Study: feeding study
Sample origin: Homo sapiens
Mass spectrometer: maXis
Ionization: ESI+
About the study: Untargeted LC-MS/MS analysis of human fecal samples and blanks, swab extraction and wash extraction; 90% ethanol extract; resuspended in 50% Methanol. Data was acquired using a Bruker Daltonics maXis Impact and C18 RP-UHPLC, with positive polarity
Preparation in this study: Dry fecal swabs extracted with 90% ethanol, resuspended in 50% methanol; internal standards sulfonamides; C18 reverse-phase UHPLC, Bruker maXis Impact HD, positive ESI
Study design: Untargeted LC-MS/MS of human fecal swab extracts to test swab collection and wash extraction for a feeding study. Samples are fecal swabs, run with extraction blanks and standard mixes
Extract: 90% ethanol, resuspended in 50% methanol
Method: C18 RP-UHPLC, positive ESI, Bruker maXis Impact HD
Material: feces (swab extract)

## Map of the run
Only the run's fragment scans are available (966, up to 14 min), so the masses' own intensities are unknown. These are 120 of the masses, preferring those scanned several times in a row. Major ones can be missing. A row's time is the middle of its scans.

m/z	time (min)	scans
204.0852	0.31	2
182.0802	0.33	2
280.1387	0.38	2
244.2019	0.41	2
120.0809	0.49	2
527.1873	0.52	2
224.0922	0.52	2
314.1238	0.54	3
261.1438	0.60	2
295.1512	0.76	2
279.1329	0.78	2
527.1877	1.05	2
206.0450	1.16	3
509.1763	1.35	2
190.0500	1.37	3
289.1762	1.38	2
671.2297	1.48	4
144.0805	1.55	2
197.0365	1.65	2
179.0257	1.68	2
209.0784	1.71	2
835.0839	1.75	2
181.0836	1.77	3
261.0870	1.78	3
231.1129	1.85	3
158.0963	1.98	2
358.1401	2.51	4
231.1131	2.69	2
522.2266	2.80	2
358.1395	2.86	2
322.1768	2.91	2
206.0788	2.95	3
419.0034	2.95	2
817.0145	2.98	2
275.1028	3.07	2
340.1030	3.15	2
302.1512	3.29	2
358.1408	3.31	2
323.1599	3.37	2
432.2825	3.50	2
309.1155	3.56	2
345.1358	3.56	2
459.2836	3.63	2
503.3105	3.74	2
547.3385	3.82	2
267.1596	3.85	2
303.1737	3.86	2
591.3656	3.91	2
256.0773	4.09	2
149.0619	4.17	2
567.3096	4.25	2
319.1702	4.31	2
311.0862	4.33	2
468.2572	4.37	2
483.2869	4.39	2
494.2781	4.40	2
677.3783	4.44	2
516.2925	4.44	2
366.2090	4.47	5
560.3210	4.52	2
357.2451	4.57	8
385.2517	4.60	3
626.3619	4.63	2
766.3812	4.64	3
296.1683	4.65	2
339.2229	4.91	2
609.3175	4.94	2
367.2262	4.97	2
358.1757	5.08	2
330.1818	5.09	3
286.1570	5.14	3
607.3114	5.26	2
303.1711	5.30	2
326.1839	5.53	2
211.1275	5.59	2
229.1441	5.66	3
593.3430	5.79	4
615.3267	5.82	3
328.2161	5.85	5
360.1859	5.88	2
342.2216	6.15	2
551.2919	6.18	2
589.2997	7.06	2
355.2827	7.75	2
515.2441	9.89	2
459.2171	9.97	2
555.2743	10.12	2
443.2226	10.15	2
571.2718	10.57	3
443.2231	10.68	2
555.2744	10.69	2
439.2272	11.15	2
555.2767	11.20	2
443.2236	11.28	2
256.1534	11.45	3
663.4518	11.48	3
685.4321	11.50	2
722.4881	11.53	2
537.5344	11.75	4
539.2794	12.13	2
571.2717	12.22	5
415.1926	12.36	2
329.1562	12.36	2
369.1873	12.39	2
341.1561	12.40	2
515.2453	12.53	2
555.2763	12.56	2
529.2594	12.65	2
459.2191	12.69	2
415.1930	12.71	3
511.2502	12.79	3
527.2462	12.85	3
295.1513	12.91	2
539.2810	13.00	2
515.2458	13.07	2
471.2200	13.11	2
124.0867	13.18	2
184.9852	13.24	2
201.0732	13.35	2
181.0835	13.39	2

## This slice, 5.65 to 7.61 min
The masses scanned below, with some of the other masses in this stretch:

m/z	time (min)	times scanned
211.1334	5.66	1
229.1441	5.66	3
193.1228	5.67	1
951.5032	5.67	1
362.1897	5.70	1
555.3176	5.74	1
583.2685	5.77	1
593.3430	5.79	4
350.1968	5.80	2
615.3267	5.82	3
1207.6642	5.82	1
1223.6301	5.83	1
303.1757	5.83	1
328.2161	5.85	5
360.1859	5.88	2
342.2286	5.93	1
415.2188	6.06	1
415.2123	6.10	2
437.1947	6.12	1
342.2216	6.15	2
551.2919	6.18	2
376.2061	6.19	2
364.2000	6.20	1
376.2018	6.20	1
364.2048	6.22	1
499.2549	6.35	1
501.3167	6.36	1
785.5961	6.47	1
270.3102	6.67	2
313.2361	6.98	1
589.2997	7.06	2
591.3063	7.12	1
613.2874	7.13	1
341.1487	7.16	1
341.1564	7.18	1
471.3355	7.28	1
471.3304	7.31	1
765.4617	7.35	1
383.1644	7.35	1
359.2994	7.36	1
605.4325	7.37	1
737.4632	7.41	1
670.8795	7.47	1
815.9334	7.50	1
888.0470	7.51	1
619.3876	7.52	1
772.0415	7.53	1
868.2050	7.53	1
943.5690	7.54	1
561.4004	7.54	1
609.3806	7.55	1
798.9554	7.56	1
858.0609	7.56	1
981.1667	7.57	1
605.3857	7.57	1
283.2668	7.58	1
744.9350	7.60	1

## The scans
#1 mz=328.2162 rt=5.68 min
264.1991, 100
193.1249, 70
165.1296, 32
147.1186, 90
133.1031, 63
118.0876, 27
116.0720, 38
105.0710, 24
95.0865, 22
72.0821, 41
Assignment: Losses from the precursor: CH2O2 + H2O to 264.1991. Low-mass fragments fit 105.0710 C8H9+, 95.0865 C7H11+. No formula scored well. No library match.

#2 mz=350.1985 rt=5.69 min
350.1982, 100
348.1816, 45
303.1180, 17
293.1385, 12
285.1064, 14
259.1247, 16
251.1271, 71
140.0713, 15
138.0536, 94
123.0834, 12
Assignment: Low-mass fragments fit 140.0713 C7H10NO2+. No formula scored well. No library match.

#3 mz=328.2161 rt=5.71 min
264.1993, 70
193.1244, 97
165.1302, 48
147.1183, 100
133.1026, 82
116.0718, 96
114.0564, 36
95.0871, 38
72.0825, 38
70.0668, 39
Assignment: Losses from the precursor: CH2O2 + H2O to 264.1993. No formula scored well. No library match.

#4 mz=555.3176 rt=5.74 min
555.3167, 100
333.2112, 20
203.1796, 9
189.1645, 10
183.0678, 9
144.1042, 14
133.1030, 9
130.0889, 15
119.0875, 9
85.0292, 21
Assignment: Low-mass fragments fit 85.0292 C4H5O2+. No formula scored well. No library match.

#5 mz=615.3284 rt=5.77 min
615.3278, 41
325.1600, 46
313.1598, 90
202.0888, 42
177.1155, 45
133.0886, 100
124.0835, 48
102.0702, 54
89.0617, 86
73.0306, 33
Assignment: No formula scored well. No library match.

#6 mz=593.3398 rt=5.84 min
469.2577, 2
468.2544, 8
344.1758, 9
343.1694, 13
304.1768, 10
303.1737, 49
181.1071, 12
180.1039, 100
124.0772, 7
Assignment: Composition C33H45N4O6+; not identified further. Much of the strong signal is not assigned to this ion.

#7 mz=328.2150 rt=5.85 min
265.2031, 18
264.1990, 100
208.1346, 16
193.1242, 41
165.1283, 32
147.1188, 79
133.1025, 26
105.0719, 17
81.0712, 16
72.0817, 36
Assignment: Losses from the precursor: CH2O2 + H2O to 264.1990. Low-mass fragments fit 165.1283 C11H17O+, 72.0817 C4H10N+. No formula scored well. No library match.

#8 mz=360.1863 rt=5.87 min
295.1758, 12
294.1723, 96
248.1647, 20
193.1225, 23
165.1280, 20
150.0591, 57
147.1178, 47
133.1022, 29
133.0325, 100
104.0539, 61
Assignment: Low-mass fragments fit 165.1280 C11H17O+, 147.1178 C11H15+, 133.1022 C10H13+. Candidate ion formulas, none certain: C17H30NO5S+, score 0.14. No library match.

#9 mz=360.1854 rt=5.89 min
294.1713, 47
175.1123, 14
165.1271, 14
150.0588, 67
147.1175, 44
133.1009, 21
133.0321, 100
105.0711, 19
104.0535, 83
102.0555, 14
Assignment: Low-mass fragments fit 147.1175 C11H15+, 133.1009 C10H13+, 102.0555 C4H8NO2+. Candidate ion formulas, none certain: C17H30NO5S+, score 0.11. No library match. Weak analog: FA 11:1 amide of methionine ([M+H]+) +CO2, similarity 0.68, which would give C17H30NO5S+.

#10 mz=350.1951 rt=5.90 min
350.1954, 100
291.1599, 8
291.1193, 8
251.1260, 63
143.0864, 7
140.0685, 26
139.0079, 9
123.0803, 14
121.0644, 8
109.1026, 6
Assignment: Ion C17H29NNaO5+, likely [M+Na]+ of C17H29NO5; structure open. This ion alone may not settle the call. Confidence 0.90.
Annotated peaks:
350.1954: precursor
291.1599: C17H23O4+
291.1193: C14H20NaO5+ loss of C3H9N
143.0864: C11H11+
140.0685: C5H11NNaO2+
123.0803: C8H11O+
121.0644: C8H9O+

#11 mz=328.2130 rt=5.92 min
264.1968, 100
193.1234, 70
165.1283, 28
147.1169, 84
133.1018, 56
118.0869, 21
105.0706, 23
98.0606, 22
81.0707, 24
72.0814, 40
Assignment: Elutes with scan 10, and together they fit one molecule, C17H29NO5, as [M+Na]+ there and [M+H]+ here. So this ion is probably C17H30NO5+.
Annotated peaks:
264.1968: C16H26NO2+ loss of CH2O2 + H2O
193.1234: C12H17O2+
165.1283: C11H17O+
147.1169: C11H15+
133.1018: C10H13+
118.0869: C5H12NO2+
105.0706: C8H9+
98.0606: C5H8NO+
81.0707: C6H9+
72.0814: C4H10N+

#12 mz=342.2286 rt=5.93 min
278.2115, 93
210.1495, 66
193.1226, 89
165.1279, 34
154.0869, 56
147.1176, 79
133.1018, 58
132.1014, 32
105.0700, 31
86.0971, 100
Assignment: Composition C18H32NO5+; not identified further. Confidence 1.00.
Annotated peaks:
278.2115: C17H28NO2+ loss of CH2O2 + H2O
210.1495: C12H20NO2+
193.1226: C12H17O2+
165.1279: C11H17O+
154.0869: C8H12NO2+
147.1176: C11H15+
133.1018: C10H13+
132.1014: C6H14NO2+
105.0700: C8H9+
86.0971: C5H12N+

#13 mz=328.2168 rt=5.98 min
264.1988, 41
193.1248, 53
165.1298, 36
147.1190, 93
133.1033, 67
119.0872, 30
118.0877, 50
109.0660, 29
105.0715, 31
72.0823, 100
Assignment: Appears at about the same time as scan 10, and the two masses fit one molecule, C17H29NO5, as [M+Na]+ there and [M+H]+ here. Going by this scan only: Losses from the precursor: CH2O2 + H2O to 264.1988. Low-mass fragments fit 109.0660 C7H9O+. No formula scored well. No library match.

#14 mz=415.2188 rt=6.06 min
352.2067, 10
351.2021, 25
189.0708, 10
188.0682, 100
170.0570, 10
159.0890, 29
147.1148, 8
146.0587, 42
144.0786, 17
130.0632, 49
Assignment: Ion C23H31N2O5+, likely [M+H]+ of C23H30N2O5; structure open. Confidence 0.96.
Annotated peaks:
351.2021: C19H29NO5+•
146.0587: C9H8NO+

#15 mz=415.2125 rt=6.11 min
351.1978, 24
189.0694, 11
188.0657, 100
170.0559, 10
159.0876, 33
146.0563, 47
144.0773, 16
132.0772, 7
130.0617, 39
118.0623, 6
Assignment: Losses from the precursor: CH2O2 + H2O to 351.1978. No formula scored well. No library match.

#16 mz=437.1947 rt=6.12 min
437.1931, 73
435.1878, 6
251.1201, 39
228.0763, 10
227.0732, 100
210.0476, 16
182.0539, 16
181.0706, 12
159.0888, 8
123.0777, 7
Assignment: Best ion formula, uncertain: C24H30NaO6+. This scan alone may not settle the call. Much of the strong signal is not assigned to this ion.

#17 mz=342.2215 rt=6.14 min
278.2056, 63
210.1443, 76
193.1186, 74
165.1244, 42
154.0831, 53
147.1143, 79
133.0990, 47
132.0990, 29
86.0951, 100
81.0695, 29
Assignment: Losses from the precursor: CH2O2 + H2O to 278.2056. Low-mass fragments fit 86.0951 C5H12N+, 81.0695 C6H9+. Often a marker: 86.0951 (leucine or isoleucine immonium); isomers are possible. No formula scored well. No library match.

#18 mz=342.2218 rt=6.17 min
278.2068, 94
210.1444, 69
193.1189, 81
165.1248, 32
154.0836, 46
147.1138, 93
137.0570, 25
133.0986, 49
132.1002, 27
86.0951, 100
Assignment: Losses from the precursor: CH2O2 + H2O to 278.2068. No formula scored well. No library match.

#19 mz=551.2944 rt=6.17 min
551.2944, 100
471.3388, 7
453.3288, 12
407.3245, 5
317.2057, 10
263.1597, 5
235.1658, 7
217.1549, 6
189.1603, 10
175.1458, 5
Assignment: Losses from the precursor: SO3 to 471.3388. No formula scored well. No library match.

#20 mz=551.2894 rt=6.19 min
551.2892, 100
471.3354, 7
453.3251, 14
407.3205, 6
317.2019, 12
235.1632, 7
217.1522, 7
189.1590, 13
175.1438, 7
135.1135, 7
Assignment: No formula scored well. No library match.

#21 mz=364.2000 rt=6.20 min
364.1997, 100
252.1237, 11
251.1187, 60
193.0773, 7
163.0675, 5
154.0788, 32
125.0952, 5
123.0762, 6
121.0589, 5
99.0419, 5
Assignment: No formula scored well. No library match.

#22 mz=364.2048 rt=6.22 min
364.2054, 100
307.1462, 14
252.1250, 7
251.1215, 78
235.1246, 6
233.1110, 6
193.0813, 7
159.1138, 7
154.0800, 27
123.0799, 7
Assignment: No formula scored well. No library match.

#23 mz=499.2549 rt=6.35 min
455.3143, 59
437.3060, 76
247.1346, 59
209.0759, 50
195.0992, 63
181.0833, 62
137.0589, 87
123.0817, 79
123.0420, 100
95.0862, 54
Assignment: Low-mass fragments fit 95.0862 C7H11+. No formula scored well. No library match.

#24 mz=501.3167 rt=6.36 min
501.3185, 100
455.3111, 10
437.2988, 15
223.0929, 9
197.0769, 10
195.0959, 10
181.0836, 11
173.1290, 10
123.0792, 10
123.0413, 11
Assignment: Best ion formula, uncertain: C30H45O6+. This scan alone may not settle the call.

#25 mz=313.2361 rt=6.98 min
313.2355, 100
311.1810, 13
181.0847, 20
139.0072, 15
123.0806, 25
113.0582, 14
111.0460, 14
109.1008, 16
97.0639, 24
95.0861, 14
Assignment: Best ion formula, uncertain: C18H33O4+.

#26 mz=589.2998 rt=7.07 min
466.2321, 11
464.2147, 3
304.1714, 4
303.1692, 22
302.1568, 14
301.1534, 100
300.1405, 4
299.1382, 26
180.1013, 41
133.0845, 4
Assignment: Ion C33H41N4O6+, likely [M+H]+ of C33H40N4O6; structure open. Confidence 0.95.
Annotated peaks:
466.2321: C26H32N3O5+
303.1692: C17H23N2O3+
301.1534: C17H21N2O3+
299.1382: C17H19N2O3+
180.1013: C10H14NO2+

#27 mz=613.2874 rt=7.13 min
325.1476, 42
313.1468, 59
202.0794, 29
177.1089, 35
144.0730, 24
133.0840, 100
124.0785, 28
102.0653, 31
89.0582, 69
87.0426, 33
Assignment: Low-mass fragments fit 102.0653 C3H8N3O+. No formula scored well. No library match.

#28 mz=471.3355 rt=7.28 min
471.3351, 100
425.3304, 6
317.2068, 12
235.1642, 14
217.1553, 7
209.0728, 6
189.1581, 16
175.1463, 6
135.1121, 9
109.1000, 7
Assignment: Losses from the precursor: CH2O2 to 425.3304. Low-mass fragments fit 135.1121 C5H15N2O2+. No formula scored well. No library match.

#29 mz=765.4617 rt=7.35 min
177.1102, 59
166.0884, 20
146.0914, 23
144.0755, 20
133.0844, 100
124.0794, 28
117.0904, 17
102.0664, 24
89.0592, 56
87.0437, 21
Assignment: Low-mass fragments fit 146.0914 C5H12N3O2+, 144.0755 C5H10N3O2+, 89.0592 C4H9O2+, 87.0437 C4H7O2+. Often a marker: 89.0592 (polyethylene glycol unit); isomers are possible. No formula scored well. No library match.

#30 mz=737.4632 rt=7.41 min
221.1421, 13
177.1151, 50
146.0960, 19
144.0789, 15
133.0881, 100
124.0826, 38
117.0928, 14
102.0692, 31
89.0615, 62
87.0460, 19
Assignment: Low-mass fragments fit 146.0960 C10H12N+. No formula scored well. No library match.

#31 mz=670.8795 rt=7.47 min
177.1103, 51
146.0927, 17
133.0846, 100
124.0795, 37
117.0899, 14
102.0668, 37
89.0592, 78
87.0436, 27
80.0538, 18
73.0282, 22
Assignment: Low-mass fragments fit 89.0592 C4H9O2+, 87.0436 C4H7O2+, 73.0282 C3H5O2+. Often a marker: 89.0592 (polyethylene glycol unit); isomers are possible. No formula scored well. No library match.

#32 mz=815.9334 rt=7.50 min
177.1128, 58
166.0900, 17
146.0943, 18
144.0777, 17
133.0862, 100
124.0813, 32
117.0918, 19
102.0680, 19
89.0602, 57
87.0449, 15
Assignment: Low-mass fragments fit 117.0918 C6H13O2+, 89.0602 C4H9O2+, 87.0449 C4H7O2+. Often a marker: 89.0602 (polyethylene glycol unit); isomers are possible. No formula scored well. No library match.

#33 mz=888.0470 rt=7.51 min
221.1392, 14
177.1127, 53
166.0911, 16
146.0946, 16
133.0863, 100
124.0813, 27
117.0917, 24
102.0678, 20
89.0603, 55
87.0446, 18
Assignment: Low-mass fragments fit 117.0917 C6H13O2+, 89.0603 C4H9O2+, 87.0446 C4H7O2+. Often a marker: 89.0603 (polyethylene glycol unit); isomers are possible. No formula scored well. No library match.

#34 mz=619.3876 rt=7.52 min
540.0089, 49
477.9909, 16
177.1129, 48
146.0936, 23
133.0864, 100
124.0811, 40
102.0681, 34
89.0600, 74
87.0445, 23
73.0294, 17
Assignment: Low-mass fragments fit 133.0864 C6H13O3+, 89.0600 C4H9O2+, 87.0445 C4H7O2+, 73.0294 C3H5O2+. Often a marker: 133.0864 (polyethylene glycol unit), 89.0600 (polyethylene glycol unit); isomers are possible. No formula scored well. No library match.

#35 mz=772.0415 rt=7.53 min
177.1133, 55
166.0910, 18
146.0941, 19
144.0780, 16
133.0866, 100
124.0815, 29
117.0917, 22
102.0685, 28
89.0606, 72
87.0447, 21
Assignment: Low-mass fragments fit 133.0866 C6H13O3+, 117.0917 C6H13O2+, 89.0606 C4H9O2+, 87.0447 C4H7O2+. Often a marker: 133.0866 (polyethylene glycol unit), 89.0606 (polyethylene glycol unit); isomers are possible. No formula scored well. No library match.

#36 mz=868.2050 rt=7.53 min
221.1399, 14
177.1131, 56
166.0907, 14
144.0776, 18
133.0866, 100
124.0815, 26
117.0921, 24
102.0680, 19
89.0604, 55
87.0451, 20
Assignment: Low-mass fragments fit 133.0866 C6H13O3+, 117.0921 C6H13O2+, 89.0604 C4H9O2+, 87.0451 C4H7O2+. Often a marker: 133.0866 (polyethylene glycol unit), 89.0604 (polyethylene glycol unit); isomers are possible. No formula scored well. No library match.

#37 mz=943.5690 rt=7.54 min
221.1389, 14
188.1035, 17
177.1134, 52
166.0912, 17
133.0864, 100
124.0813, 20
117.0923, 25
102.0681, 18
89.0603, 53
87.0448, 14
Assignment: Best ion formula, uncertain: C42H87O22+. Confidence 0.77.
Annotated peaks:
221.1389: C10H21O5+
133.0864: C6H13O3+
89.0603: C4H9O2+
87.0448: C4H7O2+

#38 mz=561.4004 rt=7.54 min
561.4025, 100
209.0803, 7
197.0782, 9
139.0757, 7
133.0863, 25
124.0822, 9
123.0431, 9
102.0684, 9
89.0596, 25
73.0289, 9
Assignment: Low-mass fragments fit 89.0596 C4H9O2+, 73.0289 C3H5O2+. Often a marker: 89.0596 (polyethylene glycol unit); isomers are possible. No formula scored well. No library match.

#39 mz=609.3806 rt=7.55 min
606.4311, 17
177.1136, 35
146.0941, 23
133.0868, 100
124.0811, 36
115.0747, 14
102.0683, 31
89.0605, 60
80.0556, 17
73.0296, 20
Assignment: Low-mass fragments fit 89.0605 C4H9O2+, 73.0296 C3H5O2+. Often a marker: 89.0605 (polyethylene glycol unit); isomers are possible. No formula scored well. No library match.

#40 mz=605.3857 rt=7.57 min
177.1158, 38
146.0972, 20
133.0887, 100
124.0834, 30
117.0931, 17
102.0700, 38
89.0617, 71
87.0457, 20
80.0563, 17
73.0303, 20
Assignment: Low-mass fragments fit 146.0972 C10H12N+. No formula scored well. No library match.

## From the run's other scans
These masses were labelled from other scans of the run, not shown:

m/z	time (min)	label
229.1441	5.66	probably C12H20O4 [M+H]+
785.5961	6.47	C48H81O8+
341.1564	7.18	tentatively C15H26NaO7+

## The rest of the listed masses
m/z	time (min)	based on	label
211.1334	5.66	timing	probably [M+H-H2O]+ of the molecule that gives 229.1441 (C12H20O4)
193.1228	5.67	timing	probably [M+H-2H2O]+ of the molecule that gives 229.1441 (C12H20O4)
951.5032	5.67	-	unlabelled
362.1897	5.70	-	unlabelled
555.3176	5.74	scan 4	unlabelled
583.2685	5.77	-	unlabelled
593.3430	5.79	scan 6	probably C33H45N4O6+ (the spectrum may be mixed)
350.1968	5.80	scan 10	probably C17H29NO5 [M+Na]+
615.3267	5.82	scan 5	unlabelled
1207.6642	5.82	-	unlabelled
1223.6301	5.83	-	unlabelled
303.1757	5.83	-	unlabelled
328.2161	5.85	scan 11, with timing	probably [M+H]+ of the molecule that gives 350.1968 (C17H29NO5)
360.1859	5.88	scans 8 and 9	unlabelled
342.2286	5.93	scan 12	C18H32NO5+
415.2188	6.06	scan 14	probably C23H30N2O5 [M+H]+
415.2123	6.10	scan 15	unlabelled
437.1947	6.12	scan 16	tentatively C24H30NaO6+ (the spectrum may be mixed)
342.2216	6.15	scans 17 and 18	unlabelled
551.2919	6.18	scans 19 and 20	unlabelled
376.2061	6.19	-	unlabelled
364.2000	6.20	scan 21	unlabelled
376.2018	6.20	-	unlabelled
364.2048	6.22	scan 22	unlabelled
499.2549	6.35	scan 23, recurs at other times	unlabelled (perhaps background, or a peak's tail)
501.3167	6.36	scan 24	tentatively C30H45O6+
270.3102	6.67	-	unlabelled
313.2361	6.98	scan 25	tentatively C18H33O4+
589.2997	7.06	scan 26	probably C33H40N4O6 [M+H]+
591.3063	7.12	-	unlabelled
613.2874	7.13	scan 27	unlabelled
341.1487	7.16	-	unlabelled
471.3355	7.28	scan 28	unlabelled
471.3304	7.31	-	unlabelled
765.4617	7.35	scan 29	unlabelled
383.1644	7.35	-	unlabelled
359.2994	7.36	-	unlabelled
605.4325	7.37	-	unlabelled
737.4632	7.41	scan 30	unlabelled
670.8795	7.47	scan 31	unlabelled
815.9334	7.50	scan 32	unlabelled
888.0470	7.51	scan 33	unlabelled
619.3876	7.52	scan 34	unlabelled
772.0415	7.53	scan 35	unlabelled
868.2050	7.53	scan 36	unlabelled
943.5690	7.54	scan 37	tentatively C42H87O22+
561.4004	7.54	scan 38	unlabelled
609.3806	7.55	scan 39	unlabelled
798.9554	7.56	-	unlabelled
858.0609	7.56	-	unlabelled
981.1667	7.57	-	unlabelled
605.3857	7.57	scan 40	unlabelled
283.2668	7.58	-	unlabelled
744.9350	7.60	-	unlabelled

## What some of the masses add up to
- At 5.66 min, 3 masses probably come from one molecule, C12H20O4: 229.1441 [M+H]+, 211.1334 [M+H-H2O]+ and 193.1228 [M+H-2H2O]+.
- At 5.80 min, 2 masses probably come from one molecule, C17H29NO5: 350.1968 [M+Na]+ and 328.2161 [M+H]+.